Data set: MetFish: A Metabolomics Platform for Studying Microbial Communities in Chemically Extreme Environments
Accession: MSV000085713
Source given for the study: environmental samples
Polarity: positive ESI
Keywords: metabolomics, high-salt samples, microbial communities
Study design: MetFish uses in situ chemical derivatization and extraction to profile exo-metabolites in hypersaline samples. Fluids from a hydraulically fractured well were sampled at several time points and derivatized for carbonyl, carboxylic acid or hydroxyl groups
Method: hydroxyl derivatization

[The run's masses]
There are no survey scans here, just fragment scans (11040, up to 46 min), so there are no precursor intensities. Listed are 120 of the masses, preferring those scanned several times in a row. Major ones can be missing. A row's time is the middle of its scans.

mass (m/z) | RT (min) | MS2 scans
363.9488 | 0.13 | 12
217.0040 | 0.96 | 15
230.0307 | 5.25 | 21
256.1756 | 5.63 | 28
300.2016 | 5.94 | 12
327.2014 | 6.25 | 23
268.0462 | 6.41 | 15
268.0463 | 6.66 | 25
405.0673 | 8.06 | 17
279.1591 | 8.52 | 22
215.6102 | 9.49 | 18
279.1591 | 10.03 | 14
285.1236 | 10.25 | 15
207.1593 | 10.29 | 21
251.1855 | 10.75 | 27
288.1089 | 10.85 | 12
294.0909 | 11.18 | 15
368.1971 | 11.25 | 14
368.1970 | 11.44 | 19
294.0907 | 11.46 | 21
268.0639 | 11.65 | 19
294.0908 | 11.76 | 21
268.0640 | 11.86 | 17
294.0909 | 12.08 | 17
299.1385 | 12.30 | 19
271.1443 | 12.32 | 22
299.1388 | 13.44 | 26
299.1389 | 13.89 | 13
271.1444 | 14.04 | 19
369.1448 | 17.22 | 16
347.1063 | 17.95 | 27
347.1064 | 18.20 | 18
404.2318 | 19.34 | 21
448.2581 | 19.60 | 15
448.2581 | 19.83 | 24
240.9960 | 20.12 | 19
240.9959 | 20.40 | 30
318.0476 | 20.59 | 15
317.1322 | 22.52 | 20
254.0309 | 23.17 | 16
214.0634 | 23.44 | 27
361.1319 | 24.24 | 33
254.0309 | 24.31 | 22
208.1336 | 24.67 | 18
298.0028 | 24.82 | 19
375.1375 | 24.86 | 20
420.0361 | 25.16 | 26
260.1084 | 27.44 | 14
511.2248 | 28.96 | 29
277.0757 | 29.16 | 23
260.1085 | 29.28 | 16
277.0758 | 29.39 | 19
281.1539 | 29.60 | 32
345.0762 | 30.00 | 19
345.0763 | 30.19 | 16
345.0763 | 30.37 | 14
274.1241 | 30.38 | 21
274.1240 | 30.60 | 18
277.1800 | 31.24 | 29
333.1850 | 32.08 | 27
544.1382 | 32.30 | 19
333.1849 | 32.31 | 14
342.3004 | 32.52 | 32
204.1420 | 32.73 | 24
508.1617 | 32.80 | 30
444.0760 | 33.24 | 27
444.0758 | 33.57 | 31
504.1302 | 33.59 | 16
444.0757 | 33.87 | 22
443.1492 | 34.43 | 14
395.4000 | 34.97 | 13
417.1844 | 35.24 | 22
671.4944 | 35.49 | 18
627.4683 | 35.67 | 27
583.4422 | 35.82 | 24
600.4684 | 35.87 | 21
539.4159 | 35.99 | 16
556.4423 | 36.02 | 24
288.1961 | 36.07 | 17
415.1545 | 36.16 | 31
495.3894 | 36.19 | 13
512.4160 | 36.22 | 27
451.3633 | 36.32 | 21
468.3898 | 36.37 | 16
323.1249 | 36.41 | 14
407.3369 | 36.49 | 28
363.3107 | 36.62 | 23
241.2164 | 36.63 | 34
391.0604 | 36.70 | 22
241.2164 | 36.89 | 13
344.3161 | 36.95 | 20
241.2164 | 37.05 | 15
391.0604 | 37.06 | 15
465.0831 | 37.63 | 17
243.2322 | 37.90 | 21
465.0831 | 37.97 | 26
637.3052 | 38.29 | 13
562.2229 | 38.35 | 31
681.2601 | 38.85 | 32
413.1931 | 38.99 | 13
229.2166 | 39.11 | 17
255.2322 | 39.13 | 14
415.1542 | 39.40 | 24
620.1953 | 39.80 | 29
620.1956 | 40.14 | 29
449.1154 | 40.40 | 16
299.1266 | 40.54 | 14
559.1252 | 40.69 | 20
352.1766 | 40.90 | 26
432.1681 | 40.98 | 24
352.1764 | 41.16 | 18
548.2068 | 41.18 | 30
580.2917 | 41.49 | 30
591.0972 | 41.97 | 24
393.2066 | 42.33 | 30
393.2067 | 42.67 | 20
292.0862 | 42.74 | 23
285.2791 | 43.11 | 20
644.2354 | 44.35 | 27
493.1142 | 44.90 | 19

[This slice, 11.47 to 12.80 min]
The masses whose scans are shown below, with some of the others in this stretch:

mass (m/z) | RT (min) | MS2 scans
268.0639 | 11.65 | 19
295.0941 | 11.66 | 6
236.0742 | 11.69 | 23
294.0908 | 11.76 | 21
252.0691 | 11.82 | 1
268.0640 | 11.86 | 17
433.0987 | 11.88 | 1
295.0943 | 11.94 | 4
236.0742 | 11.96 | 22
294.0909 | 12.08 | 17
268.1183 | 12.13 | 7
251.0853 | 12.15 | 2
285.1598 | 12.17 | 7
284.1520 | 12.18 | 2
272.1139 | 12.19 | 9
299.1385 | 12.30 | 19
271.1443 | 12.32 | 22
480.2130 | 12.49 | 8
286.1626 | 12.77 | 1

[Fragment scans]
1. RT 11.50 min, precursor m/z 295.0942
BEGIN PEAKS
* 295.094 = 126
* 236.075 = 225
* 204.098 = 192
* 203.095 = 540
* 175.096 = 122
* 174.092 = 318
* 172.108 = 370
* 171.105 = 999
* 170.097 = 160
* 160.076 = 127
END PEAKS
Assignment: Likely formula C13H15N3O3S ([M+H]+, ion C13H16N3O3S+). What was isolated is the M+1 isotope of that ion. Confidence 0.83.

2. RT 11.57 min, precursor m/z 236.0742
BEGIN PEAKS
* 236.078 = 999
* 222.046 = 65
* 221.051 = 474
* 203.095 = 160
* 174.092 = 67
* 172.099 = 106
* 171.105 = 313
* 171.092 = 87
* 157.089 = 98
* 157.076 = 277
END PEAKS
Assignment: Tentatively 5-(dimethylamino)naphthalene-1-sulfinic acid, CN(C)c1cccc2c(S(=O)O)cccc12 (C12H13NO2S, [M+H]+). Confidence 0.50.
Ranked candidates for C12H13NO2S [M+H]+:
  5-(dimethylamino)naphthalene-1-sulfinic acid, CN(C)c1cccc2c(S(=O)O)cccc12, p=0.50
  other, p=0.50
Peak formulas, by exact mass:
  174.092 C11H12NO+ loss of CH2OS
  236.078 C12H14NO2S+ precursor

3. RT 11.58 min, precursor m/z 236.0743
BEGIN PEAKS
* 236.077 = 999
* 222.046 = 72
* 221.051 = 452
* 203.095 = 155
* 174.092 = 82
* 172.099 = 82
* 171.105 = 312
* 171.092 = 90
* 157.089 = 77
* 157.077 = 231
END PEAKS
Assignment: Tentatively 5-(dimethylamino)naphthalene-1-sulfinic acid, CN(C)c1cccc2c(S(=O)O)cccc12 (C12H13NO2S, [M+H]+). Confidence 0.50. Class: Naphthalenes.
Ranked candidates for C12H13NO2S [M+H]+:
  5-(dimethylamino)naphthalene-1-sulfinic acid, CN(C)c1cccc2c(S(=O)O)cccc12, p=0.50
  other, p=0.50
Peak formulas, by exact mass:
  174.092 C11H12NO+ loss of CH2OS
  236.077 C12H14NO2S+ precursor

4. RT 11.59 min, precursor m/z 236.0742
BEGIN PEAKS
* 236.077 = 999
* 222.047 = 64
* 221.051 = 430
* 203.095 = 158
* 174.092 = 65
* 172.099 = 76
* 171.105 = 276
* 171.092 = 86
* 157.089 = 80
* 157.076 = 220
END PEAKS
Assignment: Tentatively 5-(dimethylamino)naphthalene-1-sulfinic acid, CN(C)c1cccc2c(S(=O)O)cccc12 (C12H13NO2S, [M+H]+). Confidence 0.50.
Ranked candidates for C12H13NO2S [M+H]+:
  5-(dimethylamino)naphthalene-1-sulfinic acid, CN(C)c1cccc2c(S(=O)O)cccc12, p=0.50
  other, p=0.50
Peak formulas, by exact mass:
  174.092 C11H12NO+ loss of CH2OS
  236.077 C12H14NO2S+ precursor

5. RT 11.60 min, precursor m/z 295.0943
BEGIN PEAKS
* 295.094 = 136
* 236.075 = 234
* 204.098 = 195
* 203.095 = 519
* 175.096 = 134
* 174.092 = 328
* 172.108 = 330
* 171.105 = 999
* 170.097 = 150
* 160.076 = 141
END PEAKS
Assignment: Likely formula C13H15N3O3S ([M+H]+, ion C13H16N3O3S+). What was isolated is the M+1 isotope of that ion. Confidence 0.80.

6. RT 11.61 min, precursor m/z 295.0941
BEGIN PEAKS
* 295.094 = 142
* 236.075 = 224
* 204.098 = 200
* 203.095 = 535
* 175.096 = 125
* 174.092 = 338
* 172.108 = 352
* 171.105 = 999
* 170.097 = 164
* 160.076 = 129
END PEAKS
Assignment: Likely formula C13H15N3O3S ([M+H]+, ion C13H16N3O3S+). Confidence 0.83. Class: Naphthalenes. What was isolated is the M+1 isotope of that ion.

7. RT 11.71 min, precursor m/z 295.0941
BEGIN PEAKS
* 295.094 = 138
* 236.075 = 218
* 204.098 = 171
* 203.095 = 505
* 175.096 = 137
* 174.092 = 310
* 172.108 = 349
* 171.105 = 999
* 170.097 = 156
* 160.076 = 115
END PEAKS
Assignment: Likely formula C13H15N3O3S ([M+H]+, ion C13H16N3O3S+). What was isolated is the M+1 isotope of that ion. Confidence 0.80.

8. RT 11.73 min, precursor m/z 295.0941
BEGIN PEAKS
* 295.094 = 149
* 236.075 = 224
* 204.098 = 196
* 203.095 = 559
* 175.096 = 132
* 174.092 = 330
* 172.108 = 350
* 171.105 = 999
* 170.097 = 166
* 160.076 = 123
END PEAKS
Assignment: Likely formula C13H15N3O3S ([M+H]+, ion C13H16N3O3S+). Confidence 0.83. Class: Naphthalenes. What was isolated is the M+1 isotope of that ion.

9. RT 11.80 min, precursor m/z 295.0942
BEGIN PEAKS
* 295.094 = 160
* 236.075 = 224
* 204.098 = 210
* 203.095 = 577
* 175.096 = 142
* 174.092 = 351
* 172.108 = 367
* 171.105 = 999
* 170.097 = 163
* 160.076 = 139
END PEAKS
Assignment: Likely formula C13H15N3O3S ([M+H]+, ion C13H16N3O3S+). What was isolated is the M+1 isotope of that ion. Confidence 0.83.

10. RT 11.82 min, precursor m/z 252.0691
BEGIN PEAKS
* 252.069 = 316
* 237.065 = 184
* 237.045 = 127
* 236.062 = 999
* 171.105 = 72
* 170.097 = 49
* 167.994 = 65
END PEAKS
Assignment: Composition C12H14NO3S+; not identified further. This scan alone may not settle the call.

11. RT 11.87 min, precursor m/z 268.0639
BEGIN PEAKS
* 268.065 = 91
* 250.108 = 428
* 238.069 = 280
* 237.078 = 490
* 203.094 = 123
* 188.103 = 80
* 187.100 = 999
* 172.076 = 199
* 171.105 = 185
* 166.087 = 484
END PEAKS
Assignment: Likely formula C12H13NO4S ([M+H]+, ion C12H14NO4S+). Confidence 0.90.
Peak formulas, by exact mass:
  166.087 C9H12NO2+ loss of C3H2O2S
  172.076 C11H10NO+ loss of CH4O3S
  268.065 C12H14NO4S+ precursor

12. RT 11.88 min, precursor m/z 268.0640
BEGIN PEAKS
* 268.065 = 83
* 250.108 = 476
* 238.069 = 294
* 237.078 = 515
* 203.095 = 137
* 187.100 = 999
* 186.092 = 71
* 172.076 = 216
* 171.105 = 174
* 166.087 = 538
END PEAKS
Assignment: Likely formula C12H13NO4S ([M+H]+, ion C12H14NO4S+). Confidence 0.89. Class: Naphthalenes.
Peak formulas, by exact mass:
  166.087 C9H12NO2+ loss of C3H2O2S
  172.076 C11H10NO+ loss of CH4O3S
  186.092 C12H12NO+ loss of H2O3S
  268.065 C12H14NO4S+ precursor

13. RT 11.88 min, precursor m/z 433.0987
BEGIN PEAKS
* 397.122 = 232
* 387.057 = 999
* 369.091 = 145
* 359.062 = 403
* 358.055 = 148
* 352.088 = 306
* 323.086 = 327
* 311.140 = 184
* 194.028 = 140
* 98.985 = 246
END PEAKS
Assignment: Neutral losses: HCl to 397.122, C2H6O to 387.057. Ranked ion formulas (unconfirmed): C21H22ClN2O4S+, score 0.09.

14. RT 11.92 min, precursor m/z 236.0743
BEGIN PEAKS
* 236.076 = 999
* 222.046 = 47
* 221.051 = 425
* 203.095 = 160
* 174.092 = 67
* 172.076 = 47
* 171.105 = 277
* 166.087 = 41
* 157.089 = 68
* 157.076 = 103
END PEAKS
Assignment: Composition C12H14NO2S+; not identified further. Confidence 0.91. Class: Naphthalenes. Possibly formed in the source.
Peak formulas, by exact mass:
  166.087 C9H12NO2+ loss of C3H2S
  172.076 C11H10NO+ loss of CH4OS
  174.092 C11H12NO+ loss of CH2OS
  236.076 C12H14NO2S+ precursor

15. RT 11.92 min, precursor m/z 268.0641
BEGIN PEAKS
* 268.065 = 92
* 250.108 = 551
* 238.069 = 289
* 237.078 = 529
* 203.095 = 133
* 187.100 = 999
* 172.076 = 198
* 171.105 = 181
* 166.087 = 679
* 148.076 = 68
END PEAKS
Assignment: Likely formula C12H13NO4S ([M+H]+, ion C12H14NO4S+). Confidence 0.99. Class: Naphthalenes.
Peak formulas, by exact mass:
  148.076 C9H10NO+ loss of C3H4O3S
  166.087 C9H12NO2+ loss of C3H2O2S
  172.076 C11H10NO+ loss of CH4O3S
  268.065 C12H14NO4S+ precursor

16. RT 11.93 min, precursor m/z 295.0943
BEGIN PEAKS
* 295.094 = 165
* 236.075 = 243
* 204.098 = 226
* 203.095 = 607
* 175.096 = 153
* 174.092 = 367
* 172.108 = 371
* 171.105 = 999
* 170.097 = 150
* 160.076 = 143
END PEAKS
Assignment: Likely formula C13H15N3O3S ([M+H]+, ion C13H16N3O3S+). What was isolated is the M+1 isotope of that ion. Confidence 0.77.

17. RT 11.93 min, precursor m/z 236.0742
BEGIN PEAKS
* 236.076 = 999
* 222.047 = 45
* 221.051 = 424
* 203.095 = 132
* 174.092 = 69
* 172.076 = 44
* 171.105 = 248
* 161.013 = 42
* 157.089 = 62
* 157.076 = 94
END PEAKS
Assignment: Composition C12H14NO2S+; not identified further. Confidence 0.91. Class: Naphthalenes. Possibly formed in the source.
Peak formulas, by exact mass:
  172.076 C11H10NO+ loss of CH4OS
  174.092 C11H12NO+ loss of CH2OS
  236.076 C12H14NO2S+ precursor

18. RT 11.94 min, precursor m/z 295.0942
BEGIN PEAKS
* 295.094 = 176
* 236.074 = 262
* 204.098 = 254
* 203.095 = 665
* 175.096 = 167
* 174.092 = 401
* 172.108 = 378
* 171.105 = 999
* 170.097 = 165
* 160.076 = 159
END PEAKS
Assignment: Likely formula C13H15N3O3S ([M+H]+, ion C13H16N3O3S+). What was isolated is the M+1 isotope of that ion. Confidence 0.79.

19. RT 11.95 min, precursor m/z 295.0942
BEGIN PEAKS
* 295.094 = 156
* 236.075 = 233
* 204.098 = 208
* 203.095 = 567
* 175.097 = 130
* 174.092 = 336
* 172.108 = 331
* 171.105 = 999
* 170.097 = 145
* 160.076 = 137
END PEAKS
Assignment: Likely formula C13H15N3O3S ([M+H]+, ion C13H16N3O3S+). What was isolated is the M+1 isotope of that ion. Confidence 0.83.

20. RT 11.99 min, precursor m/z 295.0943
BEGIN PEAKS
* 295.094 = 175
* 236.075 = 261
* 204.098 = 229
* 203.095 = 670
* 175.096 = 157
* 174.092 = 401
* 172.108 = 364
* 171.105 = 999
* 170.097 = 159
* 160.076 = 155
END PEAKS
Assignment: Likely formula C13H15N3O3S ([M+H]+, ion C13H16N3O3S+). What was isolated is the M+1 isotope of that ion. Confidence 0.82.

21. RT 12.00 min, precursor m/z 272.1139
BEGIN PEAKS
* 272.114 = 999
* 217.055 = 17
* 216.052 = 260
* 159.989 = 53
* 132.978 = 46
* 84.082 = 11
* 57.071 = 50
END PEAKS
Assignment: Neutral losses: C4H8 to 216.052. Low-mass fragments fit 57.071 C4H9+. Ranked ion formulas (unconfirmed): C12H18NO6+, score 0.34.

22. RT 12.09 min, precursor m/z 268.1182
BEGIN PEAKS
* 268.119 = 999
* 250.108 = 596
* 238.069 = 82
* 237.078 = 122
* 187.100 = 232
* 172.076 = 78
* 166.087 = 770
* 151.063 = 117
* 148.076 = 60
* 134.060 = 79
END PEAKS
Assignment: Likely formula C13H17NO5 ([M+H]+, ion C13H18NO5+). Confidence 0.82.
Peak formulas, by exact mass:
  134.060 C8H8NO+ loss of C5H10O4
  148.076 C9H10NO+ loss of C4H8O4
  166.087 C9H12NO2+ loss of C4H6O3
  172.076 C11H10NO+
  237.078 C12H13O5+ loss of CH5N
  250.108 C13H16NO4+ loss of H2O
  268.119 C13H18NO5+ precursor

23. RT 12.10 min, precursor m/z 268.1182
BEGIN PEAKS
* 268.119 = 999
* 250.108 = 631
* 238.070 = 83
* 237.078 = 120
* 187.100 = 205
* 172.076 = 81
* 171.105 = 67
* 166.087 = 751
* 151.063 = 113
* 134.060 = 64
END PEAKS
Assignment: Likely formula C13H17NO5 ([M+H]+, ion C13H18NO5+). Confidence 0.82.
Peak formulas, by exact mass:
  134.060 C8H8NO+ loss of C5H10O4
  166.087 C9H12NO2+ loss of C4H6O3
  172.076 C11H10NO+
  237.078 C12H13O5+ loss of CH5N
  250.108 C13H16NO4+ loss of H2O
  268.119 C13H18NO5+ precursor

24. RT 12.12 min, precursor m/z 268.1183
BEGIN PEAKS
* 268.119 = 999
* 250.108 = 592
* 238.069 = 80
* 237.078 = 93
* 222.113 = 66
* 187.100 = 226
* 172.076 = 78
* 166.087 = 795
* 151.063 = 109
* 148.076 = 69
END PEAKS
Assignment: Ion formula probably C13H18NO5+. Confidence 0.80.
Peak formulas, by exact mass:
  148.076 C9H10NO+ loss of C4H8O4
  166.087 C9H12NO2+ loss of C4H6O3
  172.076 C11H10NO+
  222.113 C12H16NO3+ loss of CH2O2
  237.078 C12H13O5+ loss of CH5N
  250.108 C13H16NO4+ loss of H2O
  268.119 C13H18NO5+ precursor

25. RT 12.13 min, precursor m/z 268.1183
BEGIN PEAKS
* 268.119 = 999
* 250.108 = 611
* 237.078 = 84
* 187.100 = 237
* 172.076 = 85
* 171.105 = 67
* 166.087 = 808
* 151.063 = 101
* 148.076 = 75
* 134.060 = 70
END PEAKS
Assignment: Ion formula probably C13H18NO5+. Confidence 0.80.
Peak formulas, by exact mass:
  134.060 C8H8NO+ loss of C5H10O4
  148.076 C9H10NO+ loss of C4H8O4
  166.087 C9H12NO2+ loss of C4H6O3
  172.076 C11H10NO+
  237.078 C12H13O5+ loss of CH5N
  250.108 C13H16NO4+ loss of H2O
  268.119 C13H18NO5+ precursor

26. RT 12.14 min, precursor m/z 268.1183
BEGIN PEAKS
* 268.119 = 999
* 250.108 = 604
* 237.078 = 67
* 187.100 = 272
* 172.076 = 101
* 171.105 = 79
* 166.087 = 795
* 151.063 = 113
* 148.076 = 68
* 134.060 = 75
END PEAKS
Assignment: Ion formula probably C13H18NO5+. Confidence 0.80.
Peak formulas, by exact mass:
  134.060 C8H8NO+ loss of C5H10O4
  148.076 C9H10NO+ loss of C4H8O4
  166.087 C9H12NO2+ loss of C4H6O3
  172.076 C11H10NO+
  237.078 C12H13O5+ loss of CH5N
  250.108 C13H16NO4+ loss of H2O
  268.119 C13H18NO5+ precursor

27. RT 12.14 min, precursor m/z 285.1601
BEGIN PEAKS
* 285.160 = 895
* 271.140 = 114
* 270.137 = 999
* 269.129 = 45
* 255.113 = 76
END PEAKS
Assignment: Ranked ion formulas (unconfirmed): C17H21N2O2+, score 0.84. Top candidate: [M+H]+ of C17H20N2O2. If C17H21N2O2+: peaks explained: 269.129 C16H17N2O2+, 255.113 C15H15N2O2+.

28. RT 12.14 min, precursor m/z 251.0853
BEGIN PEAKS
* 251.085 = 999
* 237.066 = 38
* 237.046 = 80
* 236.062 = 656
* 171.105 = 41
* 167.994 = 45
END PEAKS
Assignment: [M+H]+ of C12H14N2O2S, probably Dansylamide, CN(C)c1cccc2c(S(N)(=O)=O)cccc12. Confidence 0.82.
Ranked candidates for C12H14N2O2S [M+H]+:
  Dansylamide, CN(C)c1cccc2c(S(N)(=O)=O)cccc12, p=0.82
  other, p=0.18

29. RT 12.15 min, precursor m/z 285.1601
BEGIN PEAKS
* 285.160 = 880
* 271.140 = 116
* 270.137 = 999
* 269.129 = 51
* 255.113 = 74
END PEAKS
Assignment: Ranked ion formulas (unconfirmed): C17H21N2O2+, score 0.80. Top candidate: [M+H]+ of C17H20N2O2. If C17H21N2O2+: assigned ions: 269.129 C16H17N2O2+, 255.113 C15H15N2O2+.

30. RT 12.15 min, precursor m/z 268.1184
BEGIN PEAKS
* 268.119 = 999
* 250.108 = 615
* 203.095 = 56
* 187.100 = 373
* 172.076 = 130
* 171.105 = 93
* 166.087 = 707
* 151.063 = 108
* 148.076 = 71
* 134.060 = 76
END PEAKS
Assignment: Ion formula probably C13H18NO5+. Confidence 0.80.
Peak formulas, by exact mass:
  134.060 C8H8NO+ loss of C5H10O4
  148.076 C9H10NO+ loss of C4H8O4
  166.087 C9H12NO2+ loss of C4H6O3
  172.076 C11H10NO+
  250.108 C13H16NO4+ loss of H2O
  268.119 C13H18NO5+ precursor

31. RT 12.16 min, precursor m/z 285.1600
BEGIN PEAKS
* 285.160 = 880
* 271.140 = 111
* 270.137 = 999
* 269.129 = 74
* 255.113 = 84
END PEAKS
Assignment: Ranked ion formulas (unconfirmed): C17H21N2O2+, score 0.86. Top candidate: [M+H]+ of C17H20N2O2. If C17H21N2O2+: fragment formulas: 269.129 C16H17N2O2+, 255.113 C15H15N2O2+. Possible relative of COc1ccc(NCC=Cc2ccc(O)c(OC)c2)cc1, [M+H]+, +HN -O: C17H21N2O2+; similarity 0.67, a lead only.

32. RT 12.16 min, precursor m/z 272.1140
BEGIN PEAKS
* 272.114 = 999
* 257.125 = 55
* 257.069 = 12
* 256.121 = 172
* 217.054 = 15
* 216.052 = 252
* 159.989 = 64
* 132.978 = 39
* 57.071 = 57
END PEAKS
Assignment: Neutral losses: C4H8 to 216.052. Low-mass fragments fit 57.071 C4H9+. Ranked ion formulas (unconfirmed): C12H18NO6+, score 0.31.

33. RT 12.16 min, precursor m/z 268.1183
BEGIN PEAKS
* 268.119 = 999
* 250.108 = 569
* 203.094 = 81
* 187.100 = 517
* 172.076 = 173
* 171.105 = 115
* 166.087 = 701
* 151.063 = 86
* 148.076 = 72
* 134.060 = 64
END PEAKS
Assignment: Ion formula probably C13H18NO5+. Confidence 0.80.
Peak formulas, by exact mass:
  134.060 C8H8NO+ loss of C5H10O4
  148.076 C9H10NO+ loss of C4H8O4
  166.087 C9H12NO2+ loss of C4H6O3
  172.076 C11H10NO+
  203.094 C9H15O5+ loss of C4H3N
  250.108 C13H16NO4+ loss of H2O
  268.119 C13H18NO5+ precursor

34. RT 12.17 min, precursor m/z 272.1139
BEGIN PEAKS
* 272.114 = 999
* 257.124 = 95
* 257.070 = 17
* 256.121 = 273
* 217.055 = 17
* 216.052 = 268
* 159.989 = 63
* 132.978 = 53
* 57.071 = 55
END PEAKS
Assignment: Neutral losses: C4H8 to 216.052. Low-mass fragments fit 57.071 C4H9+.

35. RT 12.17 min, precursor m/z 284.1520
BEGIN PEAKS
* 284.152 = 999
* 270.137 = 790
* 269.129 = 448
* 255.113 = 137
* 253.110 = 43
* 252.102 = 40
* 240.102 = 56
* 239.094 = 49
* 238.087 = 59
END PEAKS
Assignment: Ion formula probably C15H18N5O+. Confidence 0.64.
Peak formulas, by exact mass:
  239.094 C13H11N4O+ loss of C2H7N
  253.110 C14H13N4O+ loss of CH5N
  270.137 C14H16N5O+ loss of CH2
  284.152 C15H18N5O+ precursor

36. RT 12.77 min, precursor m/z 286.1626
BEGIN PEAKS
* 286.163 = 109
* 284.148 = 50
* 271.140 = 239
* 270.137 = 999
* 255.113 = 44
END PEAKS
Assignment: Ion formula probably C17H21N2O2+. What was isolated is the M+1 isotope of that ion. Confidence 0.81.

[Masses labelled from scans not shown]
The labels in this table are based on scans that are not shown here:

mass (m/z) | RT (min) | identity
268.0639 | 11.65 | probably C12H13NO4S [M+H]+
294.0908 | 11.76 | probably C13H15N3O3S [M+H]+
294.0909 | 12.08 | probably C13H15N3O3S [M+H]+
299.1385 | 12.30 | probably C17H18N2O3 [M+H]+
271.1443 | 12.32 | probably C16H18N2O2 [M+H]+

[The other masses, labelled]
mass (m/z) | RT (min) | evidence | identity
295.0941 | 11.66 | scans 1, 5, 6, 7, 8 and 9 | perhaps an isotope peak of C13H16N3O3S+
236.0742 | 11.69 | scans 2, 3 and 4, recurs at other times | tentatively 5-(dimethylamino)naphthalene-1-sulfinic acid, C12H13NO2S [M+H]+ (perhaps background, or a peak's tail)
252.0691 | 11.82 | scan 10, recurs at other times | probably C12H14NO3S+ (perhaps background, or a peak's tail)
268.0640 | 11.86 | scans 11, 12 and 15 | probably C12H13NO4S [M+H]+
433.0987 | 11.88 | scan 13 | unlabelled
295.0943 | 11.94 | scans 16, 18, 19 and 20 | perhaps an isotope peak of C13H16N3O3S+
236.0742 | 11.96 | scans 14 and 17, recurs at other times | C12H14NO2S+ (perhaps background, or a peak's tail)
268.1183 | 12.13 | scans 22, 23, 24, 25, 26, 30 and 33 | probably C13H17NO5 [M+H]+
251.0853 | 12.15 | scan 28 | likely Dansylamide, C12H14N2O2S [M+H]+
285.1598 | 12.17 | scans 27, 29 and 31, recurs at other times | unlabelled (perhaps background, or a peak's tail)
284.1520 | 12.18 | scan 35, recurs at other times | tentatively C15H18N5O+ (perhaps background, or a peak's tail)
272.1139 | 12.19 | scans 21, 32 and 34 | unlabelled
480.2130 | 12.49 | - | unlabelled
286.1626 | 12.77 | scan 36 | perhaps an isotope peak of C17H21N2O2+